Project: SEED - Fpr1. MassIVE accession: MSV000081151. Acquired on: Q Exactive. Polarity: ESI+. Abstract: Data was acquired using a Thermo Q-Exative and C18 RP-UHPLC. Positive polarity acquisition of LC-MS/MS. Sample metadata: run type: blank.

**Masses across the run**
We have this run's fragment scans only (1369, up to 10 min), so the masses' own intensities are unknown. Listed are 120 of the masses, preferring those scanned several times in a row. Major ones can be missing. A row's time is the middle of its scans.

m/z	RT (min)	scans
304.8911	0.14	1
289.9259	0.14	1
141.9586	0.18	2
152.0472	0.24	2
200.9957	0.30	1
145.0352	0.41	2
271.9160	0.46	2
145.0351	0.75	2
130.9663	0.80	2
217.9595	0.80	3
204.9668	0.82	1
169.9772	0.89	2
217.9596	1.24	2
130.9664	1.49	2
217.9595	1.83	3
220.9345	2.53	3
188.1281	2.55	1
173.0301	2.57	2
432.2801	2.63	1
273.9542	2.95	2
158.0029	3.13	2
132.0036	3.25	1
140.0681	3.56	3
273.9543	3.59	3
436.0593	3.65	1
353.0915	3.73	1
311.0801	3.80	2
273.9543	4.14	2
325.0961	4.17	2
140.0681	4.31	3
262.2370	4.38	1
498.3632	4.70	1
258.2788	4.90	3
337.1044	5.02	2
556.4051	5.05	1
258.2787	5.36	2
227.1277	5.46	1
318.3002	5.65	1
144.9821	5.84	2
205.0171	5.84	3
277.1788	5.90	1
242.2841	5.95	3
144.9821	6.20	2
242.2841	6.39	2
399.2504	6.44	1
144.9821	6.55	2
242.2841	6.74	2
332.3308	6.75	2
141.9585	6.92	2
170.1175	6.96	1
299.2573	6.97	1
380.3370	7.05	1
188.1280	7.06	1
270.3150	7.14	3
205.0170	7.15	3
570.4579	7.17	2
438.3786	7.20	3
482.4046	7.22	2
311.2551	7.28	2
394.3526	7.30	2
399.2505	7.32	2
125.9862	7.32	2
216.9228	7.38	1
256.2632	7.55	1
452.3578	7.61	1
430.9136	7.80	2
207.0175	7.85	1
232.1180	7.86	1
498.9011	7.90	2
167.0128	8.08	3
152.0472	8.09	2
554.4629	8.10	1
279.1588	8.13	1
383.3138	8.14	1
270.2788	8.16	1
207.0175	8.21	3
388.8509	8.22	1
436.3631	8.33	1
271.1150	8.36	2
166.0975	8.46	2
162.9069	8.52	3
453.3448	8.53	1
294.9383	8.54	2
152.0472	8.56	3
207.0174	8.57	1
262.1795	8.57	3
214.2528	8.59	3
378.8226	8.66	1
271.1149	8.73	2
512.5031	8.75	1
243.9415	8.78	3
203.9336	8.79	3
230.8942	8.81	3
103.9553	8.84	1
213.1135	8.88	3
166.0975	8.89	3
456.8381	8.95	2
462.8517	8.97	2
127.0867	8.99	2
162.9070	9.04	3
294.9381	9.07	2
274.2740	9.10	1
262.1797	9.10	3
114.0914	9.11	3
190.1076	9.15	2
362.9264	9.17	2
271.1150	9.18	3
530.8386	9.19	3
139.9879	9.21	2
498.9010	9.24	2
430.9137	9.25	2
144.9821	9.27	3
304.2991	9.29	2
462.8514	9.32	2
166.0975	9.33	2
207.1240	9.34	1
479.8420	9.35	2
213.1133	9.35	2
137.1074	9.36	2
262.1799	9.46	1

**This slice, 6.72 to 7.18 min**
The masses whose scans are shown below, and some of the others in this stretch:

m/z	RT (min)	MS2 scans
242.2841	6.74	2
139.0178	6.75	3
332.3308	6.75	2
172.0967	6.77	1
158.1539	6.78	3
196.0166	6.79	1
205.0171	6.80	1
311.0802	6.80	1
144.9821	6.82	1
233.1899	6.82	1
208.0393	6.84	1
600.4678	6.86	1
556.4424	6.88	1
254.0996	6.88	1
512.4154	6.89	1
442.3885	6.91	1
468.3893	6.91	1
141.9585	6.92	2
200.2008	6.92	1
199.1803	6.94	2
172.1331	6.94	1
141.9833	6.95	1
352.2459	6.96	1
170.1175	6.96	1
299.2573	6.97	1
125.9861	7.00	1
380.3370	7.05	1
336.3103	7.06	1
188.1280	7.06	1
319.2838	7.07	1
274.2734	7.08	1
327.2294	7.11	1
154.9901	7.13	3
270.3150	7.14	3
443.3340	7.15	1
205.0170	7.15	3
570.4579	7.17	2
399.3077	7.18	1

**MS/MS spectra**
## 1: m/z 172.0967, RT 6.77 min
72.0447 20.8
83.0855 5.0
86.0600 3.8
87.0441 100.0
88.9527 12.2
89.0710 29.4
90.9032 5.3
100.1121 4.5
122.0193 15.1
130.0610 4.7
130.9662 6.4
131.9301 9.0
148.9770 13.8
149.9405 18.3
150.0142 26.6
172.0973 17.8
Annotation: Ion formula probably C8H14NO3+.
Annotated peaks: 172.0973: C8H14NO3+ (precursor); 100.1121: C6H14N+ (loss of C2O3); 87.0441: C4H7O2+ (loss of C4H7NO); 83.0855: C6H11+ (loss of C2H3NO3); 72.0447: C3H6NO+ (loss of C5H8O2)

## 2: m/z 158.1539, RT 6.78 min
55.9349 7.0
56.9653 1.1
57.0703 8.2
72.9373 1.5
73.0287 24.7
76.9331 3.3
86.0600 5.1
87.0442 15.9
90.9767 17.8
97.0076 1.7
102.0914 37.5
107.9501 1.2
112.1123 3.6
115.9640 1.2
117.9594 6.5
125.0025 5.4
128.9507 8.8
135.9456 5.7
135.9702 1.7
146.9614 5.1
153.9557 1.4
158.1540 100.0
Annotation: Ion formula probably C9H20NO+.

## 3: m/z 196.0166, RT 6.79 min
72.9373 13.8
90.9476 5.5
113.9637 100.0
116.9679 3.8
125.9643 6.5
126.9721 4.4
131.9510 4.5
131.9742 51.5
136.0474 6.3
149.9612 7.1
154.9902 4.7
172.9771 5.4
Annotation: Likely inorganic or metal-containing ion.

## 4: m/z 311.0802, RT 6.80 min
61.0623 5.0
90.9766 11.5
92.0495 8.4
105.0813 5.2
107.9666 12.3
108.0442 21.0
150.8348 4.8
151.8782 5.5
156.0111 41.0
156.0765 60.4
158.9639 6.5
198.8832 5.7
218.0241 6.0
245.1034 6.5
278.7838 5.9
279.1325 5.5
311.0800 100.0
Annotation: [M+H]+ of C12H14N4O4S, probably Sulfadimethoxine, COc1cc(NS(=O)(=O)c2ccc(N)cc2)nc(OC)n1. Class: Benzene and substituted derivatives.
Ranked candidates for C12H14N4O4S [M+H]+: Sulfadimethoxine, COc1cc(NS(=O)(=O)c2ccc(N)cc2)nc(OC)n1 (75%); sulphamoprine, COc1cc(OC)nc(NS(=O)(=O)c2ccc(N)cc2)n1 (9%); Sulfadoxine, COc1ncnc(NS(=O)(=O)c2ccc(N)cc2)c1OC (5%); none of these (11%)
Annotated peaks: 311.0800: C12H15N4O4S+ (precursor); 245.1034: C12H13N4O2+ (loss of H2O2S); 156.0765: C6H10N3O2+ (*Nc1cc(OC)nc(OC)n1); 156.0111: C6H6NO2S+ (*S(=O)(=O)c1ccc(N)cc1); 108.0442: C6H6NO+; 92.0495: C6H6N+ (*c1ccc(N)cc1)

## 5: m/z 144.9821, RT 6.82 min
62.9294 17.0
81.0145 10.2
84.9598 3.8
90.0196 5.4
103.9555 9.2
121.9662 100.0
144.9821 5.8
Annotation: Likely iron adduct ion: FeC3H7NO2+. A better scan would help confirm this.

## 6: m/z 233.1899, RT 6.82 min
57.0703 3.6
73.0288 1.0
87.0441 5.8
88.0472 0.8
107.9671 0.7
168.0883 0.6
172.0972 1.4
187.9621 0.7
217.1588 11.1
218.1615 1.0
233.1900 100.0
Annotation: The ion is C16H25O+. A better scan would help confirm this.
Ranked candidates for C16H24O [M+H]+: 1-(2,6,6-Trimethyl-2-cyclohexen-1-yl)-1,6-heptadien-3-one, C=CCCC(=O)C=CC1C(C)=CCCC1(C)C (6%); 2,6-ditert-butyl-4-ethenylphenol, C=Cc1cc(C(C)(C)C)c(O)c(C(C)(C)C)c1 (4%); none of these (90%)
Annotated peaks: 233.1900: C16H25O+ (precursor); 217.1588: C15H21O+ (loss of CH4); 57.0703: C4H9+ (loss of C12H16O)

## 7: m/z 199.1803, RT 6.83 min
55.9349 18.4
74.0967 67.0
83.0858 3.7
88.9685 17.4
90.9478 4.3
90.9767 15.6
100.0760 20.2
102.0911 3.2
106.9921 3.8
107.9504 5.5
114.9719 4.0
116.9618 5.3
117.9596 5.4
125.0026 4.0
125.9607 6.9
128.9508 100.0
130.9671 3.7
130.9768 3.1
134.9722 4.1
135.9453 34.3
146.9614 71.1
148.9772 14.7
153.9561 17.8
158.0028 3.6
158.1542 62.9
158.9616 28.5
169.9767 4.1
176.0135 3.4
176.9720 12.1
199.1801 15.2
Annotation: Ion formula probably C11H23N2O+. Some main peaks are unassigned, so the spectrum may be mixed.

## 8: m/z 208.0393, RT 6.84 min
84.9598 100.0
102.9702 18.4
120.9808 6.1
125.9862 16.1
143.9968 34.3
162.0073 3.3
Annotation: Likely calcium adduct ion: CaC7H10N3O2+.

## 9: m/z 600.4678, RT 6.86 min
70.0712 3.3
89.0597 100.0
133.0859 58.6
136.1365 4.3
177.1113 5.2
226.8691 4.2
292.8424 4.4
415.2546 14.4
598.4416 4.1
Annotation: Likely Polidocanol, CCCCCCCCCCCCOCCOCCOCCOCCOCCOCCOCCOCCOCCO or a close isomer (C30H62O10, [M+NH4]+). Class: Organooxygen compounds.
Annotated peaks: 415.2546: C18H39O10+ (loss of C12H27N); 177.1113: C8H17O4+; 133.0859: C6H13O3+; 89.0597: C4H9O2+

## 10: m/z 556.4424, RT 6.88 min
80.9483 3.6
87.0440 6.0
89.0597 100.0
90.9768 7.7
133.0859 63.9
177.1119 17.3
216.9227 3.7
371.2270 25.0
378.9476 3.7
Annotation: Likely Octaethylene glycol monododecyl ether, CCCCCCCCCCCCOCCOCCOCCOCCOCCOCCOCCOCCO or a close isomer (C28H58O9, [M+NH4]+). Class: Organooxygen compounds.
Annotated peaks: 371.2270: C16H35O9+ (loss of C12H27N); 177.1119: C8H17O4+; 133.0859: C6H13O3+; 89.0597: C4H9O2+; 87.0440: C4H7O2+

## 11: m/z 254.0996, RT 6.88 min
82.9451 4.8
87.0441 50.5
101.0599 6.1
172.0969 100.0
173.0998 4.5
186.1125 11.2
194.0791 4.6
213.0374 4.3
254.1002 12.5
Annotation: [M+Na]+ of C10H17NO5; best candidate, uncertain: 2-[acetyl(2-acetyloxyethyl)amino]ethyl acetate, CC(=O)OCCN(CCOC(C)=O)C(C)=O. Class: Carboxylic acids and derivatives.
Ranked candidates for C10H17NO5 [M+Na]+: 2-[acetyl(2-acetyloxyethyl)amino]ethyl acetate, CC(=O)OCCN(CCOC(C)=O)C(C)=O (65%); none of these (35%)
Annotated peaks: 254.1002: C10H17NNaO5+ (precursor); 194.0791: C8H13NNaO3+ (loss of C2H4O2); 186.1125: C9H16NO3+ (loss of CHNaO2); 172.0969: C8H14NO3+ (loss of C2H3NaO2); 101.0599: C5H9O2+ (loss of C5H8NNaO3); 87.0441: C4H7O2+ (loss of C6H10NNaO3)

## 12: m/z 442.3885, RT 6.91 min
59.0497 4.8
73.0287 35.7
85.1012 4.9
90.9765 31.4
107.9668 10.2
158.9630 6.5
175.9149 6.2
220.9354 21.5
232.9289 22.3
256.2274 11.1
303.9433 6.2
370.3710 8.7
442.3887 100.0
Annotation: The ion is C26H52NO4+. A better scan would help confirm this.

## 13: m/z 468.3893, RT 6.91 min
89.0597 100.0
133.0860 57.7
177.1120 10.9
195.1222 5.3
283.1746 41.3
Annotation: Ion C24H54NO7+, likely [M+NH4]+ of C24H50O7; structure open.
Ranked candidates for C24H50O7 [M+NH4]+: Hexaethylene glycol monododecyl ether, CCCCCCCCCCCCOCCOCCOCCOCCOCCOCCO (38%); CCCCCCCCCCC(C)OCCOCCOCCOCCOCCOCCO (in silico) (5%); none of these (57%)
Annotated peaks: 283.1746: C12H27O7+ (loss of C12H27N); 195.1222: C8H19O5+

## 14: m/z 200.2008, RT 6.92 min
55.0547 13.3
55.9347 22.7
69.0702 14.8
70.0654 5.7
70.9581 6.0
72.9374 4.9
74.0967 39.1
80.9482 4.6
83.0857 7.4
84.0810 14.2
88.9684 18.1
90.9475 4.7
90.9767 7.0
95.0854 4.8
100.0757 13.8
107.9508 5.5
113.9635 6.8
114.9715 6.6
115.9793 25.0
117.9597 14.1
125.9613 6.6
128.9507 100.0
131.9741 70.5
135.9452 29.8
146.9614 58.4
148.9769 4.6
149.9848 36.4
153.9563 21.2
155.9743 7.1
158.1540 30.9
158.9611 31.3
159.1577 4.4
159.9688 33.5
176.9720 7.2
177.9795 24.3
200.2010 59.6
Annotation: The ion is C12H26NO+. A better scan would help confirm this. Some main peaks are unassigned, so the spectrum may be mixed.

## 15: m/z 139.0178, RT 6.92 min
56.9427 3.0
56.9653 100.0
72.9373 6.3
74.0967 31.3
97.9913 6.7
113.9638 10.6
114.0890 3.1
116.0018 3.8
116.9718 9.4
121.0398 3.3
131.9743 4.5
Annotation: Likely inorganic or metal-containing ion.

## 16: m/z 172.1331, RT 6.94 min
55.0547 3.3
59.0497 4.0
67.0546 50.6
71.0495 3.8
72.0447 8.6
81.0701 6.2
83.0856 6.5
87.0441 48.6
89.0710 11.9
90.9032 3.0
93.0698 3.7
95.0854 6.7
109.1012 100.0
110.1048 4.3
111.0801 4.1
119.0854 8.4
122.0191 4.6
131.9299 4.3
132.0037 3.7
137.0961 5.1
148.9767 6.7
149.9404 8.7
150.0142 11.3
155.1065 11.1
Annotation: Ion C9H18NO2+, likely [M+NH4]+ of C9H14O2; structure open.
Annotated peaks: 155.1065: C9H15O2+ (loss of NH3); 137.0961: C9H13O+ (loss of H2O + NH3); 119.0854: C9H11+ (loss of 2 H2O + NH3); 111.0801: C7H11O+ (loss of C2H7NO); 109.1012: C8H13+ (loss of CH5NO2); 95.0854: C7H11+ (loss of C2H7NO2); 87.0441: C4H7O2+ (loss of C5H11N); 83.0856: C6H11+ (loss of C3H7NO2); 81.0701: C6H9+ (loss of C3H9NO2); 67.0546: C5H7+ (loss of C4H11NO2)

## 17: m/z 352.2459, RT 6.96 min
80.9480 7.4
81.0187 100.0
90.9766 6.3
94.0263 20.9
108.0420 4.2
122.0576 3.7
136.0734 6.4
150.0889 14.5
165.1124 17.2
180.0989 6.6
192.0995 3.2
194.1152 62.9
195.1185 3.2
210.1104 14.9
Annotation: Ion C18H35NNaO4+, likely [M+Na]+ of C18H35NO4; structure open.
Ranked candidates for C18H35NO4 [M+Na]+: CCCCCCCCC1OOC(CCCCCCCC(N)=O)O1 (in silico) (19%); none of these (81%)
Annotated peaks: 210.1104: C9H17NNaO3+ (loss of C9H18O); 194.1152: C9H17NNaO2+ (loss of C9H18O2); 180.0989: C8H15NNaO2+ (loss of C10H20O2); 165.1124: C7H17O4+ (loss of C11H18NNa); 150.0889: C7H13NNaO+; 136.0734: C6H11NNaO+; 108.0420: C4H7NNaO+; 94.0263: C3H5NNaO+

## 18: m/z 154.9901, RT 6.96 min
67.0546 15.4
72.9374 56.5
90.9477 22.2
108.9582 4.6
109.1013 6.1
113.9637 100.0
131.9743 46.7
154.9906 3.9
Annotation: Likely inorganic or metal-containing ion.

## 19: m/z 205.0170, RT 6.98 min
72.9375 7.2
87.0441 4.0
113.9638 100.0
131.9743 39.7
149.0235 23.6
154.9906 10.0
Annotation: Likely inorganic or metal-containing ion.

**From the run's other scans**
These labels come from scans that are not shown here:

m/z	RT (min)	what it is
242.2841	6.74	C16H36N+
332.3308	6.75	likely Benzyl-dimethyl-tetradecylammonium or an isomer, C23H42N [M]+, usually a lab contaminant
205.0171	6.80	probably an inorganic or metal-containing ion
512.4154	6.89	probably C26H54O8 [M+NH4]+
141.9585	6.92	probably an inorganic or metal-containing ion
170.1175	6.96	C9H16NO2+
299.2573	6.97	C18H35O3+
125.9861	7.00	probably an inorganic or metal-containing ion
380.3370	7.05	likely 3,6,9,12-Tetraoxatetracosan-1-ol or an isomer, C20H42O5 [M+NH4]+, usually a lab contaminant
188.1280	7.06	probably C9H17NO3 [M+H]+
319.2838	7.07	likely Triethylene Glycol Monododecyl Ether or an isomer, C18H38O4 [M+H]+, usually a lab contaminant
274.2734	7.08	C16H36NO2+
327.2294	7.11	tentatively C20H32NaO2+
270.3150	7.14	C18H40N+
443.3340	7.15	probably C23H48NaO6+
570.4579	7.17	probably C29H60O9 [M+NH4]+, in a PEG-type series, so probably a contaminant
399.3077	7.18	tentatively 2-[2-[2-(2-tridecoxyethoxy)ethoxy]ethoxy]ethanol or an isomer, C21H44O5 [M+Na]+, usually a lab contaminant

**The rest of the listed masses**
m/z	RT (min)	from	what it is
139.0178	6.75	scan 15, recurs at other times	probably an inorganic or metal-containing ion (perhaps background, or a peak's tail)
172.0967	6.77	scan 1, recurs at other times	tentatively C8H14NO3+ (perhaps background, or a peak's tail)
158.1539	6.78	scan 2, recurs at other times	tentatively C9H20NO+ (perhaps background, or a peak's tail)
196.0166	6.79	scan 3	probably an inorganic or metal-containing ion
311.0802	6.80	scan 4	likely Sulfadimethoxine, C12H14N4O4S [M+H]+, often an added standard
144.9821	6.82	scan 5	probably an iron adduct ion
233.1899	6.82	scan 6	probably C16H25O+
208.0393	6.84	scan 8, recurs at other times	probably a calcium adduct ion (perhaps background, or a peak's tail)
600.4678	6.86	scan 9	likely Polidocanol or an isomer, C30H62O10 [M+NH4]+, usually a lab contaminant
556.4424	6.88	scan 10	likely Octaethylene glycol monododecyl ether or an isomer, C28H58O9 [M+NH4]+, usually a lab contaminant
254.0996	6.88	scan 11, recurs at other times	tentatively 2-[acetyl(2-acetyloxyethyl)amino]ethyl acetate, C10H17NO5 [M+Na]+, usually a lab contaminant (perhaps background, or a peak's tail)
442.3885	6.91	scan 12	probably C26H52NO4+
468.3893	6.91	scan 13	probably C24H50O7 [M+NH4]+
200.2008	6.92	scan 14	probably C12H26NO+ (the spectrum may be mixed)
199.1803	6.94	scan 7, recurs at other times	tentatively C11H23N2O+ (the spectrum may be mixed) (perhaps background, or a peak's tail)
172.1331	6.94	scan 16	probably C9H14O2 [M+NH4]+
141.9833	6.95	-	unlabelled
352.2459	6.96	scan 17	probably C18H35NO4 [M+Na]+
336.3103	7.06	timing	probably [M+NH4]+ of the molecule that gives 319.2838 (likely Triethylene Glycol Monododecyl Ether or an isomer), usually a lab contaminant
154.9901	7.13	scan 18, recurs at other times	probably an inorganic or metal-containing ion (perhaps background, or a peak's tail)
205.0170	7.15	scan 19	probably an inorganic or metal-containing ion

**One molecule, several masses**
- At 7.07 min, 2 masses probably come from one molecule, likely Triethylene Glycol Monododecyl Ether or an isomer (C18H38O4), usually a lab contaminant: 319.2838 [M+H]+ and 336.3103 [M+NH4]+.